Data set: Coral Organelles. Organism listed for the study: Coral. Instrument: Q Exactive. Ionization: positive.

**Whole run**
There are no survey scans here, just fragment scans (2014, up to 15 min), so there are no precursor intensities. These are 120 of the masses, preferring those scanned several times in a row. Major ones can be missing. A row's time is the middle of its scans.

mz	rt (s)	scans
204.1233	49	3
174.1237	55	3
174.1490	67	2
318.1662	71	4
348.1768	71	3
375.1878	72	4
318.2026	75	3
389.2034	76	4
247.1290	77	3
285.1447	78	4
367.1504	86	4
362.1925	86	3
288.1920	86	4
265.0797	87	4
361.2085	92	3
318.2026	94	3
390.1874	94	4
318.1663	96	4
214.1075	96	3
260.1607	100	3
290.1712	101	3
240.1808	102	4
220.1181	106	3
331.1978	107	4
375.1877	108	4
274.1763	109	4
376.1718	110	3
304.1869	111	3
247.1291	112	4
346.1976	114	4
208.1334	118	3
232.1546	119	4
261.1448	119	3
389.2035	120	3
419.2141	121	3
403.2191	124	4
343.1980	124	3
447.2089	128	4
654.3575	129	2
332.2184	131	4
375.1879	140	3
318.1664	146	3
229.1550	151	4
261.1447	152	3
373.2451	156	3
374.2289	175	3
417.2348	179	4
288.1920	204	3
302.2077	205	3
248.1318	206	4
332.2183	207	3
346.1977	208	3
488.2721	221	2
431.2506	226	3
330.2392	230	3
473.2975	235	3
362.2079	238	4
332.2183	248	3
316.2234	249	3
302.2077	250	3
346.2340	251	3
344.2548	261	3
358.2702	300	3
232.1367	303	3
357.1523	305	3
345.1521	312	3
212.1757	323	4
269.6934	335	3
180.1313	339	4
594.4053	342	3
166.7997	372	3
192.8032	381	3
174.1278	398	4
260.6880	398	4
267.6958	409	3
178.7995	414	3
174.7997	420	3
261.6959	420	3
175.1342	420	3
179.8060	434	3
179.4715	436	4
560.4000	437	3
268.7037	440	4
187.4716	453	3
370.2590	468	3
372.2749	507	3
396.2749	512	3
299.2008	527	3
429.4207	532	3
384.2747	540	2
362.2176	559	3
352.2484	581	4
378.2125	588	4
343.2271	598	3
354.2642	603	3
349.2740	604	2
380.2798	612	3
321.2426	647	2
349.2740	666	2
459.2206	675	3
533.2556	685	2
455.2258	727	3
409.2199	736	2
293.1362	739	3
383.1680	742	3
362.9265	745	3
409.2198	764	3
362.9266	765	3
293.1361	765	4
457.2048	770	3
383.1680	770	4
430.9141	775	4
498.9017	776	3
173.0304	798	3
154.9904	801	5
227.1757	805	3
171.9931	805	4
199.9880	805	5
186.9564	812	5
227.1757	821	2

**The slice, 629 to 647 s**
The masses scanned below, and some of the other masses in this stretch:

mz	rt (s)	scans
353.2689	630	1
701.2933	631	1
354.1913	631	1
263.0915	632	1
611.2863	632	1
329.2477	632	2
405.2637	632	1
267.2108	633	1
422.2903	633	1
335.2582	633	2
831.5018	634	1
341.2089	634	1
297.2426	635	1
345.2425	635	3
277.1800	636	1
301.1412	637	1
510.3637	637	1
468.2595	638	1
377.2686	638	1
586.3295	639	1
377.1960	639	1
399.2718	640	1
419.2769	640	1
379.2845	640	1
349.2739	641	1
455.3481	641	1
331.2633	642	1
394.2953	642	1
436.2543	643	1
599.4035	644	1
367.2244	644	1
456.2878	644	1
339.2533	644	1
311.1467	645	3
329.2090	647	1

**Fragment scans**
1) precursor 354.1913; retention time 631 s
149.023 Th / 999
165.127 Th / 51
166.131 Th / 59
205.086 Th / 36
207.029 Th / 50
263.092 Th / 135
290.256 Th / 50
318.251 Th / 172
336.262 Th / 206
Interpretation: Tentatively Butylphthalyl butylglycolate, CCCCOC(=O)COC(=O)c1ccccc1C(=O)OCCCC or a related isomer (C18H24O6, [M+NH4]+). Likely class: Benzene and substituted derivatives.
Peak assignments:
165.127: C11H17O+
149.023: C8H5O3+

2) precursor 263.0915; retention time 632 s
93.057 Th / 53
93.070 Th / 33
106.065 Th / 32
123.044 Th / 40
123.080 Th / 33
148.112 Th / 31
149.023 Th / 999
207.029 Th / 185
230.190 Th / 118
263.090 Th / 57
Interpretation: Ion formula C14H15O5+; adduct and structure open.
Peak assignments:
263.090: C14H15O5+ precursor
207.029: C10H7O5+ (C4H8 lost)
149.023: C8H5O3+

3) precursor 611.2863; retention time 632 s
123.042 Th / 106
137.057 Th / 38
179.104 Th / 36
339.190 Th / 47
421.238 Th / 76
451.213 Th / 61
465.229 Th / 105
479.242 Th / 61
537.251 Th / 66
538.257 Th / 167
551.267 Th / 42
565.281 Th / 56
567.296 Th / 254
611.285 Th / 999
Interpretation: Ion C35H39N4O6+, likely [M+H]+ of C35H38N4O6; structure open. Likely class: Tetrapyrroles and derivatives.
Candidates for C35H38N4O6 [M+H]+, with the chance of each:
CCC1=C(C)C2=NC1=CC1=NC(=C(CC(=O)OC)C3=NC(=CC4=NC(=C2)C(CC)=C4C)C(C)C3CCC(=O)O)C(C(=O)O)=C1C (in silico), p=6%
CCC1c2cc3[nH]c4c(c3C)C(=O)C(C(=O)O)c4c3nc(cc4[nH]c(cc(n2)C1C)c(C(C)=O)c4C)C(C)C3CCC(=O)OC, p=6%
none of these, p=88%
Peak assignments:
611.285: C35H39N4O6+ precursor
567.296: C34H39N4O4+ (CO2 lost)
565.281: C34H37N4O4+ (CH2O2 lost)
551.267: C33H35N4O4+ (C2H4O2 lost)
538.257: C32H34N4O4+•
537.251: C32H33N4O4+ (C3H6O2 lost)
479.242: C29H35O6+
465.229: C29H29N4O2+

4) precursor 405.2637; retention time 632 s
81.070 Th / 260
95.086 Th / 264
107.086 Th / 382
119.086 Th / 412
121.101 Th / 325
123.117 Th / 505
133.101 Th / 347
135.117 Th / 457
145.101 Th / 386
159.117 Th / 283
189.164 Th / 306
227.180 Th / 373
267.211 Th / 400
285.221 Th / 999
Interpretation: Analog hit: 5-[5-(acetyloxymethyl)-1,2,4a-trimethyl-7-oxo-3,4,8,8a-tetrahydro-2H-naphthalen-1-yl]-3-methylpentanoic acid | CC(=O)OCC1=CC(=O)CC2C1(C)CCC(C)C2(C)CCC(C)CC(=O)O | [M+H]+ | delta +26.0157 | +C2H2. Likely C24H36O5, observed as [M+H]+. The link is tentative.
Peak assignments:
285.221: C20H29O+
267.211: C20H27+
159.117: C12H15+
145.101: C11H13+
135.117: C10H15+
133.101: C10H13+
123.117: C9H15+
121.101: C9H13+
119.086: C9H11+
107.086: C8H11+
95.086: C7H11+
81.070: C6H9+

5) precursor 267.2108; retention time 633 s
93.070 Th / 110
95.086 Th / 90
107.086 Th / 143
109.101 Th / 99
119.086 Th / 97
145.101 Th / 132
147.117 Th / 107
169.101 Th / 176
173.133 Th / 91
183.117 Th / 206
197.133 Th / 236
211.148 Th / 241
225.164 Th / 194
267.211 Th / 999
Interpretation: Ion formula C20H27+; adduct and structure open.
Peak assignments:
267.211: C20H27+ precursor
225.164: C17H21+ (C3H6 lost)
211.148: C16H19+ (C4H8 lost)
197.133: C15H17+ (C5H10 lost)
183.117: C14H15+ (C6H12 lost)
173.133: C13H17+ (C7H10 lost)
169.101: C13H13+ (C7H14 lost)
147.117: C11H15+
145.101: C11H13+
119.086: C9H11+
109.101: C8H13+
107.086: C8H11+
95.086: C7H11+
93.070: C7H9+

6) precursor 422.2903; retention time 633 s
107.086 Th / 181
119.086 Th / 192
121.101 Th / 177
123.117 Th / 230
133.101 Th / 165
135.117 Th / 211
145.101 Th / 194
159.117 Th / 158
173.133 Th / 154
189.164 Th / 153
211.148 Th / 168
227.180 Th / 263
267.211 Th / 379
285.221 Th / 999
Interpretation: Elutes with scan 4, and the two masses fit one molecule, C24H36O5, as [M+H]+ there and [M+NH4]+ here. So this ion is probably C24H40NO5+.
Peak assignments:
285.221: C20H29O+
227.180: C17H23+
211.148: C16H19+
189.164: C14H21+
173.133: C13H17+
159.117: C12H15+
145.101: C11H13+
135.117: C10H15+
133.101: C10H13+
123.117: C9H15+
121.101: C9H13+
119.086: C9H11+
107.086: C8H11+

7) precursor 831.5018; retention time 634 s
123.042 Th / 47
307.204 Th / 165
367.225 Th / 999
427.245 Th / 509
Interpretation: Comes out with scan 4, and together they fit one molecule, C24H36O5, as [M+H]+ there and [2M+Na]+ here. The ion is then C48H72NaO10+.
Peak assignments:
427.245: C24H36NaO5+
367.225: C22H32NaO3+
307.204: C20H28NaO+
123.042: C5H8NaO2+

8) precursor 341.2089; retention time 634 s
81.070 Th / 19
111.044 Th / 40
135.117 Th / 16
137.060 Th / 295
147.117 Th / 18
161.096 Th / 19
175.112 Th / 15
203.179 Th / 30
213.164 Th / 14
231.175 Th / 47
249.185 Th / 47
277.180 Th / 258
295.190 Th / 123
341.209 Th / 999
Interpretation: Ion C20H30NaO3+, likely [M+Na]+ of C20H30O3; structure open. A better scan would help confirm this.
Peak assignments:
341.209: C20H30NaO3+ precursor
277.180: C17H25O3+ (C3H5Na lost)
249.185: C16H25O2+ (C4H5NaO lost)
231.175: C16H23O+
213.164: C16H21+
203.179: C15H23+
175.112: C12H15O+
161.096: C11H13O+
147.117: C11H15+
137.060: C8H9O2+
135.117: C10H15+
111.044: C6H7O2+
81.070: C6H9+

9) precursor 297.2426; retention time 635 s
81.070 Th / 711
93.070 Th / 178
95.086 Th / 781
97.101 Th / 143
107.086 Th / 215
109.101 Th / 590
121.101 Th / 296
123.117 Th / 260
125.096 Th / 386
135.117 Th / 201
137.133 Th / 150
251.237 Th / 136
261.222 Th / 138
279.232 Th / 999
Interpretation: Ion formula C18H33O3+; adduct and structure open. A better scan would help confirm this.
Peak assignments:
279.232: C18H31O2+ (H2O lost)
261.222: C18H29O+ (2 H2O lost)
251.237: C17H31O+ (CH2O2 lost)
137.133: C10H17+
135.117: C10H15+
125.096: C8H13O+
123.117: C9H15+
121.101: C9H13+
109.101: C8H13+
107.086: C8H11+
97.101: C7H13+
95.086: C7H11+
93.070: C7H9+
81.070: C6H9+

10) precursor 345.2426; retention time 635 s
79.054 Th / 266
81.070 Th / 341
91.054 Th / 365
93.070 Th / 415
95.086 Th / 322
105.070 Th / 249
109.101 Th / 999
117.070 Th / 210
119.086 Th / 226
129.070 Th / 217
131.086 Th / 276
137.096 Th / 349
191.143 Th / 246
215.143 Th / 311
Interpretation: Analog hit: 9-hydroxy-1,4a-dimethyl-7-propan-2-yl-2,3,4,9,10,10a-hexahydrophenanthrene-1-carboxylic acid | CC(C)c1ccc2c(c1)C(O)CC1C(C)(C(=O)O)CCCC21C | [M+H]+ | delta +28.0313 | +C2H4. So [M+H]+ of C22H32O3. The scaffold is a hypothesis.
Peak assignments:
215.143: C15H19O+
131.086: C10H11+
129.070: C10H9+
119.086: C9H11+
117.070: C9H9+
109.101: C8H13+
105.070: C8H9+
95.086: C7H11+
93.070: C7H9+
91.054: C7H7+
81.070: C6H9+
79.054: C6H7+

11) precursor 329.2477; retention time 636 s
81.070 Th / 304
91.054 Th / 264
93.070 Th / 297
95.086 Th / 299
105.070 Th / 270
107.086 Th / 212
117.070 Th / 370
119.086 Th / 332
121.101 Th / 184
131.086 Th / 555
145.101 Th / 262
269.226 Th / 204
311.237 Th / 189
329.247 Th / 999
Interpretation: Probably FA 22:5;O, C22H34O3, as [M+H-H2O]+.
Peak assignments:
329.247: C22H33O2+ precursor
311.237: C22H31O+ (H2O lost)
269.226: C20H29+ (C2H4O2 lost)
145.101: C11H13+
131.086: C10H11+
121.101: C9H13+
119.086: C9H11+
117.070: C9H9+
107.086: C8H11+
105.070: C8H9+
95.086: C7H11+
93.070: C7H9+
91.054: C7H7+
81.070: C6H9+

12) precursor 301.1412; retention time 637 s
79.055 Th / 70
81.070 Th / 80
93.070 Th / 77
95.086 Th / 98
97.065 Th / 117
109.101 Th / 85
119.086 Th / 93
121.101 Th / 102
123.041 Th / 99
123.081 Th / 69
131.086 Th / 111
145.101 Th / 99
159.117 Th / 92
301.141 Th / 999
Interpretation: Ion C16H22NaO4+, likely [M+Na]+ of C16H22O4; structure open.
Peak assignments:
301.141: C16H22NaO4+ precursor
159.117: C12H15+
145.101: C11H13+
131.086: C10H11+
123.081: C8H11O+
123.041: C5H8NaO2+
121.101: C9H13+
119.086: C9H11+
109.101: C8H13+
97.065: C6H9O+
95.086: C7H11+
93.070: C7H9+
81.070: C6H9+
79.055: C6H7+

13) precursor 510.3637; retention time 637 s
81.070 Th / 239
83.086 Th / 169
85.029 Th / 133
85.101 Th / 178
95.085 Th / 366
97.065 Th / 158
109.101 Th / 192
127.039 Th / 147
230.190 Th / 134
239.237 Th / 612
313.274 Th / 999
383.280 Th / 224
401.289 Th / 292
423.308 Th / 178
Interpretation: Ion C25H52NO9+, likely [M+NH4]+ of C25H48O9; structure open.
Candidates for C25H48O9 [M+NH4]+, with the chance of each:
CCCCCCCCCCCCCCCC(=O)OCC1OC(OCC(O)CO)C(O)C(O)C1O, p=19%
none of these, p=81%
Peak assignments:
401.289: C22H41O6+
383.280: C22H39O5+
313.274: C19H37O3+
239.237: C16H31O+
230.190: C16H24N+
127.039: C6H7O3+
109.101: C8H13+
97.065: C6H9O+
95.085: C7H11+
85.101: C6H13+
85.029: C4H5O2+
83.086: C6H11+
81.070: C6H9+

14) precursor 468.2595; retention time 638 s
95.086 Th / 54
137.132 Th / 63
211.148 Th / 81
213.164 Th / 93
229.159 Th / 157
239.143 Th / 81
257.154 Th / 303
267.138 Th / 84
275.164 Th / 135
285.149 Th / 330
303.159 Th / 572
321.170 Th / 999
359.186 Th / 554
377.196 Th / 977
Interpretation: Ion C24H38NO8+, likely [M+NH4]+ of C24H34O8; structure open.
Peak assignments:
377.196: C21H29O6+ (C3H9NO2 lost)
359.186: C21H27O5+
321.170: C18H25O5+
303.159: C18H23O4+
275.164: C17H23O3+
257.154: C17H21O2+
239.143: C17H19O+
229.159: C16H21O+
213.164: C16H21+
211.148: C16H19+
137.132: C10H17+
95.086: C7H11+

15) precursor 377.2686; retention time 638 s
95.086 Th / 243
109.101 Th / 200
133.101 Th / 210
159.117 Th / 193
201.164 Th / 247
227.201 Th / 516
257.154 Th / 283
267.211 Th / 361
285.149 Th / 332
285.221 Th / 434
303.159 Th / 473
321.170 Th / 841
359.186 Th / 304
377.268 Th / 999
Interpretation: Ion formula C23H37O4+; adduct and structure open. A better scan would help confirm this.
Peak assignments:
377.268: C23H37O4+ precursor
285.221: C20H29O+ (C3H8O3 lost)
267.211: C20H27+
227.201: C14H27O2+
201.164: C15H21+
159.117: C12H15+
133.101: C10H13+
109.101: C8H13+
95.086: C7H11+

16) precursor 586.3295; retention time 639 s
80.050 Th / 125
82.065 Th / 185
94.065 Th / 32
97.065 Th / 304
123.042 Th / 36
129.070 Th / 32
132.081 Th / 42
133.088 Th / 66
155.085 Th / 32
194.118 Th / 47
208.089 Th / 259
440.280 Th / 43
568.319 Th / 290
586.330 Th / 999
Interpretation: Precursor loses H2O to 568.319. Candidate ion formulas, none certain: C33H49NO6P+, score 0.86. Assuming C33H49NO6P+: assigned product ions: 568.319 C33H47NO5P+, 194.118 C11H16NO2+, 155.085 C12H11+, 132.081 C9H10N+, 129.070 C10H9+, 97.065 C6H9O+, 94.065 C6H8N+, 82.065 C5H8N+, 80.050 C5H6N+. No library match.

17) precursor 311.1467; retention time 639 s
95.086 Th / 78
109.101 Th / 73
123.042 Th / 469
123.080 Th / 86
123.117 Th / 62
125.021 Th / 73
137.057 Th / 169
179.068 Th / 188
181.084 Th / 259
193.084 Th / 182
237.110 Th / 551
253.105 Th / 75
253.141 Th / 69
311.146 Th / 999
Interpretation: Ion C14H24NaO6+, likely [M+Na]+ of C14H24O6; structure open.
Peak assignments:
311.146: C14H24NaO6+ precursor
253.141: C12H22NaO4+ (C2H2O2 lost)
253.105: C11H18NaO5+ (C3H6O lost)
237.110: C11H18NaO4+ (C3H6O2 lost)
193.084: C9H14NaO3+
181.084: C8H14NaO3+
179.068: C8H12NaO3+
137.057: C6H10NaO2+
125.021: C4H6NaO3+
123.117: C9H15+
123.080: C8H11O+
123.042: C5H8NaO2+
109.101: C8H13+
95.086: C7H11+

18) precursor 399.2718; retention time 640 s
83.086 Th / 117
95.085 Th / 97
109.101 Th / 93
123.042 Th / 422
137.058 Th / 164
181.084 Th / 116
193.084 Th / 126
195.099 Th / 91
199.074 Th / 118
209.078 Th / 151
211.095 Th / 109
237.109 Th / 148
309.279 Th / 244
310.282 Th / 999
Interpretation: By mass alone: 109.101 C8H13+, 95.085 C7H11+, 83.086 C6H11+. Formula: undetermined. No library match.

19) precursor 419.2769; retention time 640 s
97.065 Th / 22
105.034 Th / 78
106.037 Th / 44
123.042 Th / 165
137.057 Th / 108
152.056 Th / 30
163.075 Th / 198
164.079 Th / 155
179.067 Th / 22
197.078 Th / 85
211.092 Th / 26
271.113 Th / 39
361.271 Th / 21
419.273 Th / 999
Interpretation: By mass alone: 97.065 C6H9O+. Formula: undetermined. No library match.

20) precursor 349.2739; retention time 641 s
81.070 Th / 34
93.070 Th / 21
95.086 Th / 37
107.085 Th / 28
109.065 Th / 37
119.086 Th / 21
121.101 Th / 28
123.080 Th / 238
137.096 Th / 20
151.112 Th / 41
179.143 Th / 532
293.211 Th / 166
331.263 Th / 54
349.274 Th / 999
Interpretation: Tentatively 12,15-Epoxy-13,14-dimethyleicosa-10,12,14-trienoic acid, CCCCCc1oc(C=CCCCCCCCCC(=O)O)c(C)c1C or a related isomer (C22H36O3, [M+H]+).
Candidates for C22H36O3 [M+H]+, with the chance of each:
12,15-Epoxy-13,14-dimethyleicosa-10,12,14-trienoic acid, CCCCCc1oc(C=CCCCCCCCCC(=O)O)c(C)c1C, p=33%
none of these, p=67%
Peak assignments:
349.274: C22H37O3+ precursor
331.263: C22H35O2+ (H2O lost)
293.211: C18H29O3+ (C4H8 lost)
179.143: C12H19O+
151.112: C10H15O+
123.080: C8H11O+
121.101: C9H13+
109.065: C7H9O+
107.085: C8H11+
95.086: C7H11+
81.070: C6H9+

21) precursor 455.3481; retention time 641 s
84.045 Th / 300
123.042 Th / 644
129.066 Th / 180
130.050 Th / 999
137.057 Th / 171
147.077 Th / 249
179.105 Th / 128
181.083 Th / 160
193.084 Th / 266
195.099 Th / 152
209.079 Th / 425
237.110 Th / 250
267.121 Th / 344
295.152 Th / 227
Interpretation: By mass alone: 147.077 C5H11N2O3+, 130.050 C5H8NO3+, 129.066 C5H9N2O2+, 84.045 C4H6NO+. Formula: undetermined. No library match.

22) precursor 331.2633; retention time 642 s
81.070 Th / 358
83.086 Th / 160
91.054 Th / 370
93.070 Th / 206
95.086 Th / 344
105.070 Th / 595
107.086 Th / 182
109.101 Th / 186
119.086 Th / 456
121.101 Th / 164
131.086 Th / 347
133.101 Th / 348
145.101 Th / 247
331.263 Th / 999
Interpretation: Appears at about the same time as scan 20, and the two masses fit one molecule, C22H36O3, as [M+H]+ there and [M+H-H2O]+ here. So this ion is probably C22H35O2+.
Peak assignments:
331.263: C22H35O2+ precursor
145.101: C11H13+
133.101: C10H13+
131.086: C10H11+
121.101: C9H13+
119.086: C9H11+
109.101: C8H13+
107.086: C8H11+
105.070: C8H9+
95.086: C7H11+
93.070: C7H9+
91.054: C7H7+
83.086: C6H11+
81.070: C6H9+

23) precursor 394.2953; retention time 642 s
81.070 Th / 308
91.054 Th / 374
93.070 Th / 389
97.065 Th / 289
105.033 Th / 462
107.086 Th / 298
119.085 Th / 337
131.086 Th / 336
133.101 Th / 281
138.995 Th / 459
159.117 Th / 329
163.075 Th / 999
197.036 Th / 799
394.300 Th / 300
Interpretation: Probably MG 20:5, C23H36O4, as [M+NH4]+.
Peak assignments:
394.300: C23H40NO4+ precursor
163.075: C10H11O2+
159.117: C12H15+
133.101: C10H13+
131.086: C10H11+
119.085: C9H11+
107.086: C8H11+
105.033: C7H5O+
97.065: C6H9O+
93.070: C7H9+
91.054: C7H7+
81.070: C6H9+

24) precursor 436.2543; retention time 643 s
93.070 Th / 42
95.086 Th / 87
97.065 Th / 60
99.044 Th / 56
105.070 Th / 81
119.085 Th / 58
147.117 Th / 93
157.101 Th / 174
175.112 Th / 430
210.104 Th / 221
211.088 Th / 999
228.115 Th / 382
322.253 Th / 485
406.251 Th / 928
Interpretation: Tentative composition C20H38NO9+. This ion alone may not settle the call.

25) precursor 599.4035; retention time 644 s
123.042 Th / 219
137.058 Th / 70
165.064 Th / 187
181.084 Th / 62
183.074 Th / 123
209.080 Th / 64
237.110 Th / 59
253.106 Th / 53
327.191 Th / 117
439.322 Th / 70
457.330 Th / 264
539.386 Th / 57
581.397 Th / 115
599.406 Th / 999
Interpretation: Formula: undetermined. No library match.

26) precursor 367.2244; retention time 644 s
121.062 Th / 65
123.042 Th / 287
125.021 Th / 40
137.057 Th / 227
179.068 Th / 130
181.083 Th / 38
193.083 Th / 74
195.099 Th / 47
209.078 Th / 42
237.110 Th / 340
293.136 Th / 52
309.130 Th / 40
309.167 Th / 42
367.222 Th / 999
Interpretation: Formula: undetermined. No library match.

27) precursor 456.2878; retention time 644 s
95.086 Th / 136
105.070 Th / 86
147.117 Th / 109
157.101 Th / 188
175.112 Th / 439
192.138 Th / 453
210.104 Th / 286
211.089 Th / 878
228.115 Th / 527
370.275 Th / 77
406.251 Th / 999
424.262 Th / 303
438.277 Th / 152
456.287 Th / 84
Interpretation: Tentative composition C25H43ClNO4+.
Peak assignments:
456.287: C25H43ClNO4+ precursor
438.277: C25H41ClNO3+ (H2O lost)
424.262: C24H39ClNO3+ (CH4O lost)
406.251: C24H37ClNO2+
370.275: C24H36NO2+
228.115: C12H19ClNO+
211.089: C12H16ClO+
210.104: C12H17ClN+
192.138: C12H18NO+
175.112: C12H15O+
157.101: C12H13+
147.117: C11H15+
105.070: C8H9+
95.086: C7H11+

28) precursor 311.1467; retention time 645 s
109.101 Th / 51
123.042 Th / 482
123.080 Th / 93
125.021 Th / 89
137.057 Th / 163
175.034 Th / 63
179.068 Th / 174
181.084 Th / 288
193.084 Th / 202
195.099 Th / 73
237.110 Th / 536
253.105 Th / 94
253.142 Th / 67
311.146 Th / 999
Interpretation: Ion C14H24NaO6+, likely [M+Na]+ of C14H24O6; structure open.
Peak assignments:
311.146: C14H24NaO6+ precursor
253.142: C12H22NaO4+ (C2H2O2 lost)
253.105: C11H18NaO5+ (C3H6O lost)
237.110: C11H18NaO4+ (C3H6O2 lost)
195.099: C9H16NaO3+
193.084: C9H14NaO3+
181.084: C8H14NaO3+
179.068: C8H12NaO3+
137.057: C6H10NaO2+
125.021: C4H6NaO3+
123.080: C8H11O+
123.042: C5H8NaO2+
109.101: C8H13+

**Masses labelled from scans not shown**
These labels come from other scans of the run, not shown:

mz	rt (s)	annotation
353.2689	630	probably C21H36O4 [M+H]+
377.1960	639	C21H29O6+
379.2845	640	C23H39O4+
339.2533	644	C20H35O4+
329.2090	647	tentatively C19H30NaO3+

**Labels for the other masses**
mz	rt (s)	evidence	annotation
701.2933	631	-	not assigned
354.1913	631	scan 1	tentatively Butylphthalyl butylglycolate or an isomer, C18H24O6 [M+NH4]+, usually a lab contaminant
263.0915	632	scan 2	C14H15O5+
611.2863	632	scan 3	probably C35H38N4O6 [M+H]+
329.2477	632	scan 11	likely FA 22:5;O, C22H34O3 [M+H-H2O]+
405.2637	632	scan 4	probably C24H36O5 [M+H]+
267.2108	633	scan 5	C20H27+
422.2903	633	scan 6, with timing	probably [M+NH4]+ of the molecule that gives 405.2637 (C24H36O5)
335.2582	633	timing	probably [M+H-H2O]+ of the molecule that gives 353.2689 (C21H36O4)
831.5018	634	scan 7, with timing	probably [2M+Na]+ of the molecule that gives 405.2637 (C24H36O5)
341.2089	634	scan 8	probably C20H30O3 [M+Na]+
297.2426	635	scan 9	probably C18H33O3+
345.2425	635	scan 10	probably C22H32O3 [M+H]+
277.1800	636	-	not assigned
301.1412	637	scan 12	probably C16H22O4 [M+Na]+
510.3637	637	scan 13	probably C25H48O9 [M+NH4]+
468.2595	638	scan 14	probably C24H34O8 [M+NH4]+
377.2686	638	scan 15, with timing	probably [M+H]+ of the molecule that gives 394.2953 (likely MG 20:5)
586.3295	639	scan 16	not assigned
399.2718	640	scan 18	not assigned
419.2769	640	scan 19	not assigned
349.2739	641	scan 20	tentatively 12,15-Epoxy-13,14-dimethyleicosa-10,12,14-trienoic acid or an isomer, C22H36O3 [M+H]+
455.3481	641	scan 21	not assigned
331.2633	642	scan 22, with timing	probably [M+H-H2O]+ of the molecule that gives 349.2739 (C22H36O3)
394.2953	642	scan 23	likely MG 20:5, C23H36O4 [M+NH4]+
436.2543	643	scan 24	tentatively C20H38NO9+
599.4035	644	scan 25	not assigned
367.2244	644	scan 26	not assigned
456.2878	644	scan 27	tentatively C25H43ClNO4+
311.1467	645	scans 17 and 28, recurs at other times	probably C14H24O6 [M+Na]+ (perhaps background, or a peak's tail)

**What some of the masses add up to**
- At 630 s, 2 masses probably come from one molecule, C21H36O4: 353.2689 [M+H]+ and 335.2582 [M+H-H2O]+.
- At 632 s, 3 masses probably come from one molecule, C24H36O5: 405.2637 [M+H]+, 422.2903 [M+NH4]+ and 831.5018 [2M+Na]+.
- At 641 s, 2 masses probably come from one molecule, tentatively 12,15-Epoxy-13,14-dimethyleicosa-10,12,14-trienoic acid or an isomer (C22H36O3): 349.2739 [M+H]+ and 331.2633 [M+H-H2O]+.
- At 642 s, 2 masses probably come from one molecule, likely MG 20:5 (C23H36O4): 394.2953 [M+NH4]+ and 377.2686 [M+H]+.